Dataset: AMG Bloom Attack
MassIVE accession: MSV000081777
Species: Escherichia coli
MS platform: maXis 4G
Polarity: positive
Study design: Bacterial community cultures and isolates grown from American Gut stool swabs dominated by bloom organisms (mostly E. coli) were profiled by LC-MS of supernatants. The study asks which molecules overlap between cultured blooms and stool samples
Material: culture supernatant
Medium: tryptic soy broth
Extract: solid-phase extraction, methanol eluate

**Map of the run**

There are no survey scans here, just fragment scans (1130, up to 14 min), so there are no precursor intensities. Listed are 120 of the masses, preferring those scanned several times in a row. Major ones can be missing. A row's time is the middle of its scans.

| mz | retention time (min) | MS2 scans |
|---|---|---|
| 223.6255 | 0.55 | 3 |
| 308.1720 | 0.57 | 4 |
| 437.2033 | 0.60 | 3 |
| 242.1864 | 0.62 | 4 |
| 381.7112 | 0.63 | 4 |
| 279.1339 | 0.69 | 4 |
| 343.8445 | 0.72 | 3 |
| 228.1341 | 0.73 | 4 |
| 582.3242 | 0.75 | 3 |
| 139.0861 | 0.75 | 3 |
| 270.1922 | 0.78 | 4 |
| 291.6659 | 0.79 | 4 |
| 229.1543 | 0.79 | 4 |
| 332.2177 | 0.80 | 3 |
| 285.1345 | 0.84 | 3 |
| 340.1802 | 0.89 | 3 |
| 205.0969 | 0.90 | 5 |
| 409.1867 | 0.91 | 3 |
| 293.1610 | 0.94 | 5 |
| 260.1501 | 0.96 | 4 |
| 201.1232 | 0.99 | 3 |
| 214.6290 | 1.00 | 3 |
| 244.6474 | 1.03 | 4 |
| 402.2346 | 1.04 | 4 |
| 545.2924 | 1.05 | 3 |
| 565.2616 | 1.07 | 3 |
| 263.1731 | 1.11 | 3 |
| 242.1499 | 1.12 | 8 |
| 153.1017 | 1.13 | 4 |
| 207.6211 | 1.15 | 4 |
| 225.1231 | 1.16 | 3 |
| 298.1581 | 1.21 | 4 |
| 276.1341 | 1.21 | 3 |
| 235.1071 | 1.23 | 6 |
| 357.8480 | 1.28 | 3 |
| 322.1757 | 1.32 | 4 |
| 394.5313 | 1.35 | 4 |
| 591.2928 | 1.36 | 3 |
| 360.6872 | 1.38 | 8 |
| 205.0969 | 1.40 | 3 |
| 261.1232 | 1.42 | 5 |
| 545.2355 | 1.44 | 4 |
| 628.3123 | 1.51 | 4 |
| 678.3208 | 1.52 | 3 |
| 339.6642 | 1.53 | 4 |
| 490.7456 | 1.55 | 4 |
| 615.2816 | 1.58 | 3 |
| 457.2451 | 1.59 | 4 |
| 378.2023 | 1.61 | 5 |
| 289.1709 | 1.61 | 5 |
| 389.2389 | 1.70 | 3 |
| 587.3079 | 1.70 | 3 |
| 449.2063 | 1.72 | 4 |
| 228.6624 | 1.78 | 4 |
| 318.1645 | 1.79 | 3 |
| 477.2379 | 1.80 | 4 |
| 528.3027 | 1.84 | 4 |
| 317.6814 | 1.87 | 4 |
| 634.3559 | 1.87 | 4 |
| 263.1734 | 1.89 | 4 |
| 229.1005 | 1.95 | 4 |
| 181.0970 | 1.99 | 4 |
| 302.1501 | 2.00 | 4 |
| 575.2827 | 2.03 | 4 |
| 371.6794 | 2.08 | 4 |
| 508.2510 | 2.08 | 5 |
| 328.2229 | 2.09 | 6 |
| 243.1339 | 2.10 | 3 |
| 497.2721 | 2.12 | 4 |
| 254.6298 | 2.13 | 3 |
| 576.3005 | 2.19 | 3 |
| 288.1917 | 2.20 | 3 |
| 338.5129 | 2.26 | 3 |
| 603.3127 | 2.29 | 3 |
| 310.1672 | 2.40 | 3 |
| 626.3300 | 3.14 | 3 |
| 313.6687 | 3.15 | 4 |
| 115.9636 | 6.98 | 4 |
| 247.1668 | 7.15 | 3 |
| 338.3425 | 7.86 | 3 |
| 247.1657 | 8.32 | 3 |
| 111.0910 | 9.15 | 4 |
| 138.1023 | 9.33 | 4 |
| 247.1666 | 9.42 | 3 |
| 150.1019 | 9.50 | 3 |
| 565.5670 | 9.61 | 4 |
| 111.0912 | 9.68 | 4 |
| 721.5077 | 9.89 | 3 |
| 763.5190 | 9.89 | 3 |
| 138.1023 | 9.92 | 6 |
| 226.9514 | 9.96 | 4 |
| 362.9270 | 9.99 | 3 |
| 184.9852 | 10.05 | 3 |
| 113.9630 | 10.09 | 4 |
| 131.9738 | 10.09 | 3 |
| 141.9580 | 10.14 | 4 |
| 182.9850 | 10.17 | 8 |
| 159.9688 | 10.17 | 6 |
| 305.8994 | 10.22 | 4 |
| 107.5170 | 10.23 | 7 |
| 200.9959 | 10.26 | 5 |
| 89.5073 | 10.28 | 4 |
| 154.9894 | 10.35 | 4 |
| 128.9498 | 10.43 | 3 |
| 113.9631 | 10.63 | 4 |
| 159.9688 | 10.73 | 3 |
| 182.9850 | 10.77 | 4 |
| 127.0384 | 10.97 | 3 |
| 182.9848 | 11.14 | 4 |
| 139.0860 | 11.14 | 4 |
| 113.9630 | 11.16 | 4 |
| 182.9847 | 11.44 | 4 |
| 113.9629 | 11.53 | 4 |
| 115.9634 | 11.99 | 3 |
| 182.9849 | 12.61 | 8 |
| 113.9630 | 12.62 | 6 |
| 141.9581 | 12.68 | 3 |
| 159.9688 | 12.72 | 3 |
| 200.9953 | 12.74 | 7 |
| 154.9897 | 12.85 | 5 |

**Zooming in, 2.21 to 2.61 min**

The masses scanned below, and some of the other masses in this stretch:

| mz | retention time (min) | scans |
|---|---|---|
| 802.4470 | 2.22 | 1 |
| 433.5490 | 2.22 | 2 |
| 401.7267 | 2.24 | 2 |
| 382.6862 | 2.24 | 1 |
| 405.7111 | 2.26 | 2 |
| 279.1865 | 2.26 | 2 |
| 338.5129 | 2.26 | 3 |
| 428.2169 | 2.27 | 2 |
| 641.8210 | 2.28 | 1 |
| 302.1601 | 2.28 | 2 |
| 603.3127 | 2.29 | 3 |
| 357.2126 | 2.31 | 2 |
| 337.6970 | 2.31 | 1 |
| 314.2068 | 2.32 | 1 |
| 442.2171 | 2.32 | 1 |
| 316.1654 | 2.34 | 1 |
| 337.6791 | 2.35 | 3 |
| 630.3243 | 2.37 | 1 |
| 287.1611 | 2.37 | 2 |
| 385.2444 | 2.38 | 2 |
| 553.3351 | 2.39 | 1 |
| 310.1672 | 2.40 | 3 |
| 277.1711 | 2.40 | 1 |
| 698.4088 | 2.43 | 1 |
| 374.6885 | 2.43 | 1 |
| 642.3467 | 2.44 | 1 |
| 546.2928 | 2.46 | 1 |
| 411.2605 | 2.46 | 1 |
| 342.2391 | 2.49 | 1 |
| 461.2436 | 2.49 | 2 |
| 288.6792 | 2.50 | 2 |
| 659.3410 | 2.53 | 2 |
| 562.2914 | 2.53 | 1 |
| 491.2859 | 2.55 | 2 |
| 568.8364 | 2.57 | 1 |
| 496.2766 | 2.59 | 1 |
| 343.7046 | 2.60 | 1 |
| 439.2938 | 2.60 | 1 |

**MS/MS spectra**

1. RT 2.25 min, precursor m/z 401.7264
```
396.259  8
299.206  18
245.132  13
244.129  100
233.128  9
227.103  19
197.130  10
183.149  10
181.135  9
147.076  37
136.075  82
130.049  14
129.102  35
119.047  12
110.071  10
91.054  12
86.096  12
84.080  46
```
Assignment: Small ions: 91.054 C7H7+, 86.096 C5H12N+, 84.080 C5H10N+. Commonly read as 84.080 (lysine or pipecolate immonium), though other structures fit. No formula scored well. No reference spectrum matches.

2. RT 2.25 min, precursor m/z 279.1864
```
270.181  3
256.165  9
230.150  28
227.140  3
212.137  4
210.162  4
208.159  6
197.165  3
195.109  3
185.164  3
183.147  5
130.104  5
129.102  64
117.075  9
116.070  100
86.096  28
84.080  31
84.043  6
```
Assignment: Small ions: 116.070 C5H10NO2+, 86.096 C5H12N+, 84.080 C5H10N+. Commonly read as 86.096 (leucine or isoleucine immonium), 84.080 (lysine or pipecolate immonium), though other structures fit. No formula scored well. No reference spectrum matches.

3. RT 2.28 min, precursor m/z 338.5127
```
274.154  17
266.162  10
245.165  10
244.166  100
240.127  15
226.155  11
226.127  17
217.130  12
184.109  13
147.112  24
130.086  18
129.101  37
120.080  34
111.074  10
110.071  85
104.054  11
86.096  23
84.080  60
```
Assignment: Small ions: 86.096 C5H12N+, 84.080 C5H10N+. Commonly read as 86.096 (leucine or isoleucine immonium), 84.080 (lysine or pipecolate immonium), though other structures fit. No formula scored well. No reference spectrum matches.

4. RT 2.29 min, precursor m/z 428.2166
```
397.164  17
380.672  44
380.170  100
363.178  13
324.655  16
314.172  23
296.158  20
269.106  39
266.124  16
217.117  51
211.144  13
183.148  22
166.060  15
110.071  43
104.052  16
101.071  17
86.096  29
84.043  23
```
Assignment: Small ions: 101.071 C4H9N2O+, 86.096 C5H12N+. Commonly read as 86.096 (leucine or isoleucine immonium), though other structures fit. No formula scored well. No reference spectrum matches.

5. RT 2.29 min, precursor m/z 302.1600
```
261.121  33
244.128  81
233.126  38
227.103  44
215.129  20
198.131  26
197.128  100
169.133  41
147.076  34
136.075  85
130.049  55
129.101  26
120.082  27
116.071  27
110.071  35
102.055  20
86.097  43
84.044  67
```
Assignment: Small ions: 116.071 C5H10NO2+, 102.055 C4H8NO2+, 86.097 C5H12N+. Commonly read as 86.097 (leucine or isoleucine immonium), though other structures fit. No formula scored well. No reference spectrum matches.

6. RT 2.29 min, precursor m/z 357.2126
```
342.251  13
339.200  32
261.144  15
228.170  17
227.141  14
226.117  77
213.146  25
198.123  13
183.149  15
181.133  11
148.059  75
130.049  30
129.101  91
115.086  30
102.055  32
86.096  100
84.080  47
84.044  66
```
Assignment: Likely formula C16H28N4O5 ([M+H]+, ion C16H29N4O5+). (p = 0.87).
Peaks: 339.200 C16H27N4O4+ loss of H2O; 261.144 C11H21N2O5+ loss of C5H8N2; 228.170 C11H22N3O2+; 226.117 C10H16N3O3+; 198.123 C9H16N3O2+; 183.149 C10H19N2O+; 181.133 C10H17N2O+; 148.059 C5H10NO4+; 130.049 C5H8NO3+; 129.101 C6H13N2O+; 115.086 C5H11N2O+; 102.055 C4H8NO2+; 86.096 C5H12N+; 84.080 C5H10N+; 84.044 C4H6NO+

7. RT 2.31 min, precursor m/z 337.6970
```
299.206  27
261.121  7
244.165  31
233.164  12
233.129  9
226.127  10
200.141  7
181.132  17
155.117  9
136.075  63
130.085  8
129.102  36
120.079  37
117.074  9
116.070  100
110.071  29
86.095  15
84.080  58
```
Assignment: Small ions: 116.070 C5H10NO2+, 86.095 C5H12N+, 84.080 C5H10N+. Commonly read as 86.095 (leucine or isoleucine immonium), 84.080 (lysine or pipecolate immonium), though other structures fit. No formula scored well. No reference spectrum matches.

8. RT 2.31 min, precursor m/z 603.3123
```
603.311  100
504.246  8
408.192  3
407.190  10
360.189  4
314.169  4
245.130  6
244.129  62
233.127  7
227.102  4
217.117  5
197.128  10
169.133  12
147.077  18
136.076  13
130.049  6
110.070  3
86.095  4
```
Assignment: Likely CC(C)C(N)C(=O)N1CCCC1C(=O)NC(Cc1ccc(O)cc1)C(=O)N1CCCC1C(=O)NC(CCC(N)=O)C(=O)O or a close isomer (C29H42N6O8, [M+H]+). (p = 0.75). Likely class: Polypeptides.
Peaks: 603.311 C29H43N6O8+ precursor; 504.246 C24H34N5O7+ loss of C5H9NO; 244.129 C10H18N3O4+; 233.127 C13H17N2O2+; 197.128 C10H17N2O2+; 169.133 C9H17N2O+; 147.077 C5H11N2O3+; 136.076 C8H10NO+; 130.049 C5H8NO3+; 110.070 C5H8N3+; 86.095 C5H12N+

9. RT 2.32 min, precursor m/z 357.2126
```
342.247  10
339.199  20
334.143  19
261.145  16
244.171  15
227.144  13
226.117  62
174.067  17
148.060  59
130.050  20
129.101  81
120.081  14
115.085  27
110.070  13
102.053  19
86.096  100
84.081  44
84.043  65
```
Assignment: Likely formula C16H28N4O5 ([M+H]+, ion C16H29N4O5+). (p = 0.84).
Peaks: 339.199 C16H27N4O4+ loss of H2O; 261.145 C11H21N2O5+ loss of C5H8N2; 226.117 C10H16N3O3+; 148.060 C5H10NO4+; 130.050 C5H8NO3+; 129.101 C6H13N2O+; 120.081 C8H10N+; 115.085 C5H11N2O+; 110.070 C5H8N3+; 86.096 C5H12N+; 84.081 C5H10N+

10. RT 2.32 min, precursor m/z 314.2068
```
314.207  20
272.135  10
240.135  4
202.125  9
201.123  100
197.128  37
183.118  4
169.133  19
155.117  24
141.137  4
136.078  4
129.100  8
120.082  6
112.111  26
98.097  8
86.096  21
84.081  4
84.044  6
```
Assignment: Composition C15H28N3O4+; not identified further. (p = 0.97). Likely class: Carboxylic acids and derivatives. A better scan would help confirm this.
Peaks: 314.207 C15H28N3O4+ precursor; 201.123 C9H17N2O3+; 197.128 C10H17N2O2+; 169.133 C9H17N2O+; 155.117 C8H15N2O+; 141.137 C8H17N2+; 129.100 C6H13N2O+; 120.082 C8H10N+; 112.111 C7H14N+; 98.097 C6H12N+; 86.096 C5H12N+; 84.081 C5H10N+; 84.044 C4H6NO+

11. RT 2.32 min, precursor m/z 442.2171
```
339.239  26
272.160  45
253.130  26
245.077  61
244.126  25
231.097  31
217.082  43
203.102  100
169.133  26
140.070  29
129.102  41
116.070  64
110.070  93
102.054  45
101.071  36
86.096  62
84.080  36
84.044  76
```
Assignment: Small ions: 116.070 C5H10NO2+, 102.054 C4H8NO2+, 101.071 C4H9N2O+, 86.096 C5H12N+, 84.080 C5H10N+, 84.044 C4H6NO+. Commonly read as 86.096 (leucine or isoleucine immonium), 84.080 (lysine or pipecolate immonium), 84.044 (glutamate or glutamine fragment), though other structures fit. No formula scored well. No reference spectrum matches.

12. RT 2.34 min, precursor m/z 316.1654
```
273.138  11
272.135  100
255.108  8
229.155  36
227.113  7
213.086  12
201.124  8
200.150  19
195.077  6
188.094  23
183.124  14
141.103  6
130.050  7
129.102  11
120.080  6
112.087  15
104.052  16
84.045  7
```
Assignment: Ion formula probably C17H22N3O3+. This ion alone may not settle the call.

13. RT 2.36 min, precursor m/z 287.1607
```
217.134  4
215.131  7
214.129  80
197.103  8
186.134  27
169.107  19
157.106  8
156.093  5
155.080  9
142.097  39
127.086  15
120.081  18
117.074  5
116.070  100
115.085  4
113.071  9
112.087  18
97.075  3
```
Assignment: Small ions: 120.081 C8H10N+, 116.070 C5H10NO2+, 113.071 C5H9N2O+. Commonly read as 120.081 (phenylalanine immonium), though other structures fit. Ranked ion formulas (unconfirmed): C13H23N2O5+, score 0.29. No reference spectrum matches.

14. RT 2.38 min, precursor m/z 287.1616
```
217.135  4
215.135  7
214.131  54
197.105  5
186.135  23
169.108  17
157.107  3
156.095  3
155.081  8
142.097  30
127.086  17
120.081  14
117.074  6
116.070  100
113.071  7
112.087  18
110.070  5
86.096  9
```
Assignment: Small ions: 116.070 C5H10NO2+, 113.071 C5H9N2O+, 86.096 C5H12N+. Ranked ion formulas (unconfirmed): C13H23N2O5+, score 0.09. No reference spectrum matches.

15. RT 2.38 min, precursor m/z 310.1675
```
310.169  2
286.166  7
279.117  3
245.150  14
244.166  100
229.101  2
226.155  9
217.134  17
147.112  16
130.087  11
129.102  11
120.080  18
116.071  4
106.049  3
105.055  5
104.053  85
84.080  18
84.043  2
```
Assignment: Ion formula probably C16H24NO5+. May be an in-source fragment.

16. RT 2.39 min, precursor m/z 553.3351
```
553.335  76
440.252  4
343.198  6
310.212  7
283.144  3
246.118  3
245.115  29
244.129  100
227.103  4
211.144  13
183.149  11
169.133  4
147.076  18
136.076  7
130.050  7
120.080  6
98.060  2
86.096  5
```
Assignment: Tentatively CC(C)CC(N)C(=O)N1CCCC1C(=O)NC(C(=O)N1CCCC1C(=O)NC(CCC(N)=O)C(=O)O)C(C)C or a related isomer (C26H44N6O7, [M+H]+). (p = 0.58).
Peaks: 553.335 C26H45N6O7+ precursor; 310.212 C16H28N3O3+; 244.129 C10H18N3O4+; 211.144 C11H19N2O2+; 183.149 C10H19N2O+; 169.133 C9H17N2O+; 147.076 C5H11N2O3+; 136.076 C8H10NO+; 130.050 C5H8NO3+; 120.080 C8H10N+; 86.096 C5H12N+

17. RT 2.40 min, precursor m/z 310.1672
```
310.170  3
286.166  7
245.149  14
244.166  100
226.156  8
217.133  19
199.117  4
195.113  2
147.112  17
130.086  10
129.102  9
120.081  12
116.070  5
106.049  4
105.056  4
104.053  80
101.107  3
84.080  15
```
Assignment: Ion formula probably C16H24NO5+. May be an in-source fragment.

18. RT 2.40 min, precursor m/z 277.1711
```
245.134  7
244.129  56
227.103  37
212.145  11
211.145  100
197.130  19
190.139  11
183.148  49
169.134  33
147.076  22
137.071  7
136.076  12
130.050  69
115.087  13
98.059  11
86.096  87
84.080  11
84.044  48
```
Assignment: Small ions: 115.087 C5H11N2O+, 86.096 C5H12N+, 84.080 C5H10N+. Commonly read as 86.096 (leucine or isoleucine immonium), though other structures fit. No formula scored well. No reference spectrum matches.

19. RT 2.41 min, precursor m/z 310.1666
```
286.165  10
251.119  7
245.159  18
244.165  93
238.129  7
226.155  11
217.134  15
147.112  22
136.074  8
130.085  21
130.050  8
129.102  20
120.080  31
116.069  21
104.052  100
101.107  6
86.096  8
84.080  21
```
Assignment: Ion formula probably C16H24NO5+. May be an in-source fragment.

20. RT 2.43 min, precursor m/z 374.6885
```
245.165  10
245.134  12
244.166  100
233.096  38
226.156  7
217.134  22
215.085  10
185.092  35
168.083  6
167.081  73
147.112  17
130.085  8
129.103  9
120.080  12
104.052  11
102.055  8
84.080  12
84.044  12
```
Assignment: Small ions: 102.055 C4H8NO2+, 84.080 C5H10N+. No formula scored well. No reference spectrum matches.

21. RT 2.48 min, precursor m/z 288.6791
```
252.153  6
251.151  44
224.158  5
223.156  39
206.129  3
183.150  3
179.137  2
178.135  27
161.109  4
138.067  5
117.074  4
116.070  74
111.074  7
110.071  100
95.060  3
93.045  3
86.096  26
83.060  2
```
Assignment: Small ions: 86.096 C5H12N+. Commonly read as 86.096 (leucine or isoleucine immonium), though other structures fit. No formula scored well. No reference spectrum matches.

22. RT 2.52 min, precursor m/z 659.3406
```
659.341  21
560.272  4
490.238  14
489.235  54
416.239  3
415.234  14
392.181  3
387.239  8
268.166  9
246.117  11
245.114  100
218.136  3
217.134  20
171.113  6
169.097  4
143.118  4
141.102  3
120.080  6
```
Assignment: Likely CC(NC(=O)C(N)C(C)C)C(=O)N1CCCC1C(=O)NC(Cc1ccccc1)C(=O)N1CCCC1C(=O)NC(CCC(=O)O)C(=O)O or a close isomer (C32H46N6O9, [M+H]+). (p = 0.79). Likely class: Carboxylic acids and derivatives.
Peaks: 659.341 C32H47N6O9+ precursor; 560.272 C27H38N5O8+ loss of C5H9NO; 268.166 C13H22N3O3+; 217.134 C13H17N2O+; 171.113 C8H15N2O2+; 169.097 C8H13N2O2+; 120.080 C8H10N+

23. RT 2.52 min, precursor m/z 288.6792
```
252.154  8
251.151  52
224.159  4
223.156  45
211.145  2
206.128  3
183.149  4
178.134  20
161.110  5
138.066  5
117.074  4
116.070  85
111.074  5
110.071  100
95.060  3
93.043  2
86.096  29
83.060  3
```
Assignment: Small ions: 86.096 C5H12N+. Commonly read as 86.096 (leucine or isoleucine immonium), though other structures fit. No formula scored well. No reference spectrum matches.

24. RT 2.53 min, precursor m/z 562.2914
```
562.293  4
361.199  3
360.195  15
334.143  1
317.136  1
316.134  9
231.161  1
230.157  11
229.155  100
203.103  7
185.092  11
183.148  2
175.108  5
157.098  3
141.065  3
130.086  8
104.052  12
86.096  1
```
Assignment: Likely formula C24H43N5O8S ([M+H]+, ion C24H44N5O8S+). (p = 0.91).
Peaks: 562.293 C24H44N5O8S+ precursor; 316.134 C13H22N3O4S+; 229.155 C11H21N2O3+; 203.103 C8H15N2O4+; 185.092 C8H13N2O3+; 175.108 C7H15N2O3+; 130.086 C6H12NO2+; 104.052 C4H10NS+

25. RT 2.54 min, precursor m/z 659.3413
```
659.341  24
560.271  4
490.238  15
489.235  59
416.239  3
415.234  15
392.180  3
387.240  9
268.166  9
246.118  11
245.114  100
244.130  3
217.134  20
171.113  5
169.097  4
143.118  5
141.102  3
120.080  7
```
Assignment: Likely CC(NC(=O)C(N)C(C)C)C(=O)N1CCCC1C(=O)NC(Cc1ccccc1)C(=O)N1CCCC1C(=O)NC(CCC(=O)O)C(=O)O or a close isomer (C32H46N6O9, [M+H]+). (p = 0.79). Likely class: Carboxylic acids and derivatives.
Peaks: 659.341 C32H47N6O9+ precursor; 217.134 C13H17N2O+; 171.113 C8H15N2O2+; 169.097 C8H13N2O2+; 143.118 C7H15N2O+; 120.080 C8H10N+

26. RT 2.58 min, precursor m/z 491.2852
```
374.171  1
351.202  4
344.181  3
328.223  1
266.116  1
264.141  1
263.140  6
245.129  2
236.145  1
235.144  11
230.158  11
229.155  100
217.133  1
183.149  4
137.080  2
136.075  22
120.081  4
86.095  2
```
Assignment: Likely formula C25H38N4O6 ([M+H]+, ion C25H39N4O6+). (p = 0.98). Likely class: Carboxylic acids and derivatives.
Structure candidates for C25H38N4O6 [M+H]+, most likely first: tyrosyl-l-valyl-l-prolyl-l-leucine, CC(C)CC(NC(=O)C1CCCN1C(=O)C(NC(=O)C(N)Cc1ccc(O)cc1)C(C)C)C(=O)O, p=0.46; CCC(C)C(NC(=O)C1CCCN1C(=O)C(NC(=O)C(N)Cc1ccc(O)cc1)C(C)C)C(=O)O (in silico), p=0.09; none of these, p=0.45
Peaks: 235.144 C13H19N2O2+; 229.155 C11H21N2O3+; 136.075 C8H10NO+

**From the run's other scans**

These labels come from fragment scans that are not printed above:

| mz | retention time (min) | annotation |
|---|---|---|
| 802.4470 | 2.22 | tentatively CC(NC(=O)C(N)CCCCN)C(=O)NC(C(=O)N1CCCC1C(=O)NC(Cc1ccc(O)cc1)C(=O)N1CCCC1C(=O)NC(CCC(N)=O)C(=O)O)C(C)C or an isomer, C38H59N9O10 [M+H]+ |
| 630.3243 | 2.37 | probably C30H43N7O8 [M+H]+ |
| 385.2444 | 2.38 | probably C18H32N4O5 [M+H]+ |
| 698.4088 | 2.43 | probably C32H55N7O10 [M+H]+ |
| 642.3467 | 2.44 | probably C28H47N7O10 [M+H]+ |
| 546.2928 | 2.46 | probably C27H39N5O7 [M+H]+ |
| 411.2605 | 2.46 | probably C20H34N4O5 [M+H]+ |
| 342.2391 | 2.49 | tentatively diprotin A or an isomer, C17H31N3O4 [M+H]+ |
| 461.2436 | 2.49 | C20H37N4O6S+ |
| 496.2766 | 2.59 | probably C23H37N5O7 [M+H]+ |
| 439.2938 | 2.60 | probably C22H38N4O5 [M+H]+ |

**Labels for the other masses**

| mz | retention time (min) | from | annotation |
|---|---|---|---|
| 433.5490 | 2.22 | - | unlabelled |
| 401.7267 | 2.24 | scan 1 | unlabelled |
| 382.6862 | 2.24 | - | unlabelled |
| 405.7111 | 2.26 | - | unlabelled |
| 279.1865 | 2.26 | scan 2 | unlabelled |
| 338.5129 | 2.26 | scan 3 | unlabelled |
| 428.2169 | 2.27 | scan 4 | unlabelled |
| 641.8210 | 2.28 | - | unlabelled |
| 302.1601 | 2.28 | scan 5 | unlabelled |
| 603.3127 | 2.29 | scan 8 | likely CC(C)C(N)C(=O)N1CCCC1C(=O)NC(Cc1ccc(O)cc1)C(=O)N1CCCC1C(=O)NC(CCC(N)=O)C(=O)O or an isomer, C29H42N6O8 [M+H]+ |
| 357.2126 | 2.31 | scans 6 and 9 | probably C16H28N4O5 [M+H]+ |
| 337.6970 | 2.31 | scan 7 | unlabelled |
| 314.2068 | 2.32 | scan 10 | probably C15H28N3O4+ |
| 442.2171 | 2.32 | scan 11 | unlabelled |
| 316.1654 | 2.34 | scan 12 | tentatively C17H22N3O3+ |
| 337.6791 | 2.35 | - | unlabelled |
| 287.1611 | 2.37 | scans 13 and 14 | unlabelled |
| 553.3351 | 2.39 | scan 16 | tentatively CC(C)CC(N)C(=O)N1CCCC1C(=O)NC(C(=O)N1CCCC1C(=O)NC(CCC(N)=O)C(=O)O)C(C)C or an isomer, C26H44N6O7 [M+H]+ |
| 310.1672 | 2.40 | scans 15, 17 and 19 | tentatively C16H24NO5+ |
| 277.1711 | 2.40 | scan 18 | unlabelled |
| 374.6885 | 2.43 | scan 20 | unlabelled |
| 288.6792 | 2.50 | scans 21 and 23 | unlabelled |
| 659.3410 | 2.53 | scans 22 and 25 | likely CC(NC(=O)C(N)C(C)C)C(=O)N1CCCC1C(=O)NC(Cc1ccccc1)C(=O)N1CCCC1C(=O)NC(CCC(=O)O)C(=O)O or an isomer, C32H46N6O9 [M+H]+ |
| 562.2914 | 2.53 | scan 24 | probably C24H43N5O8S [M+H]+ |
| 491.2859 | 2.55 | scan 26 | probably C25H38N4O6 [M+H]+ |
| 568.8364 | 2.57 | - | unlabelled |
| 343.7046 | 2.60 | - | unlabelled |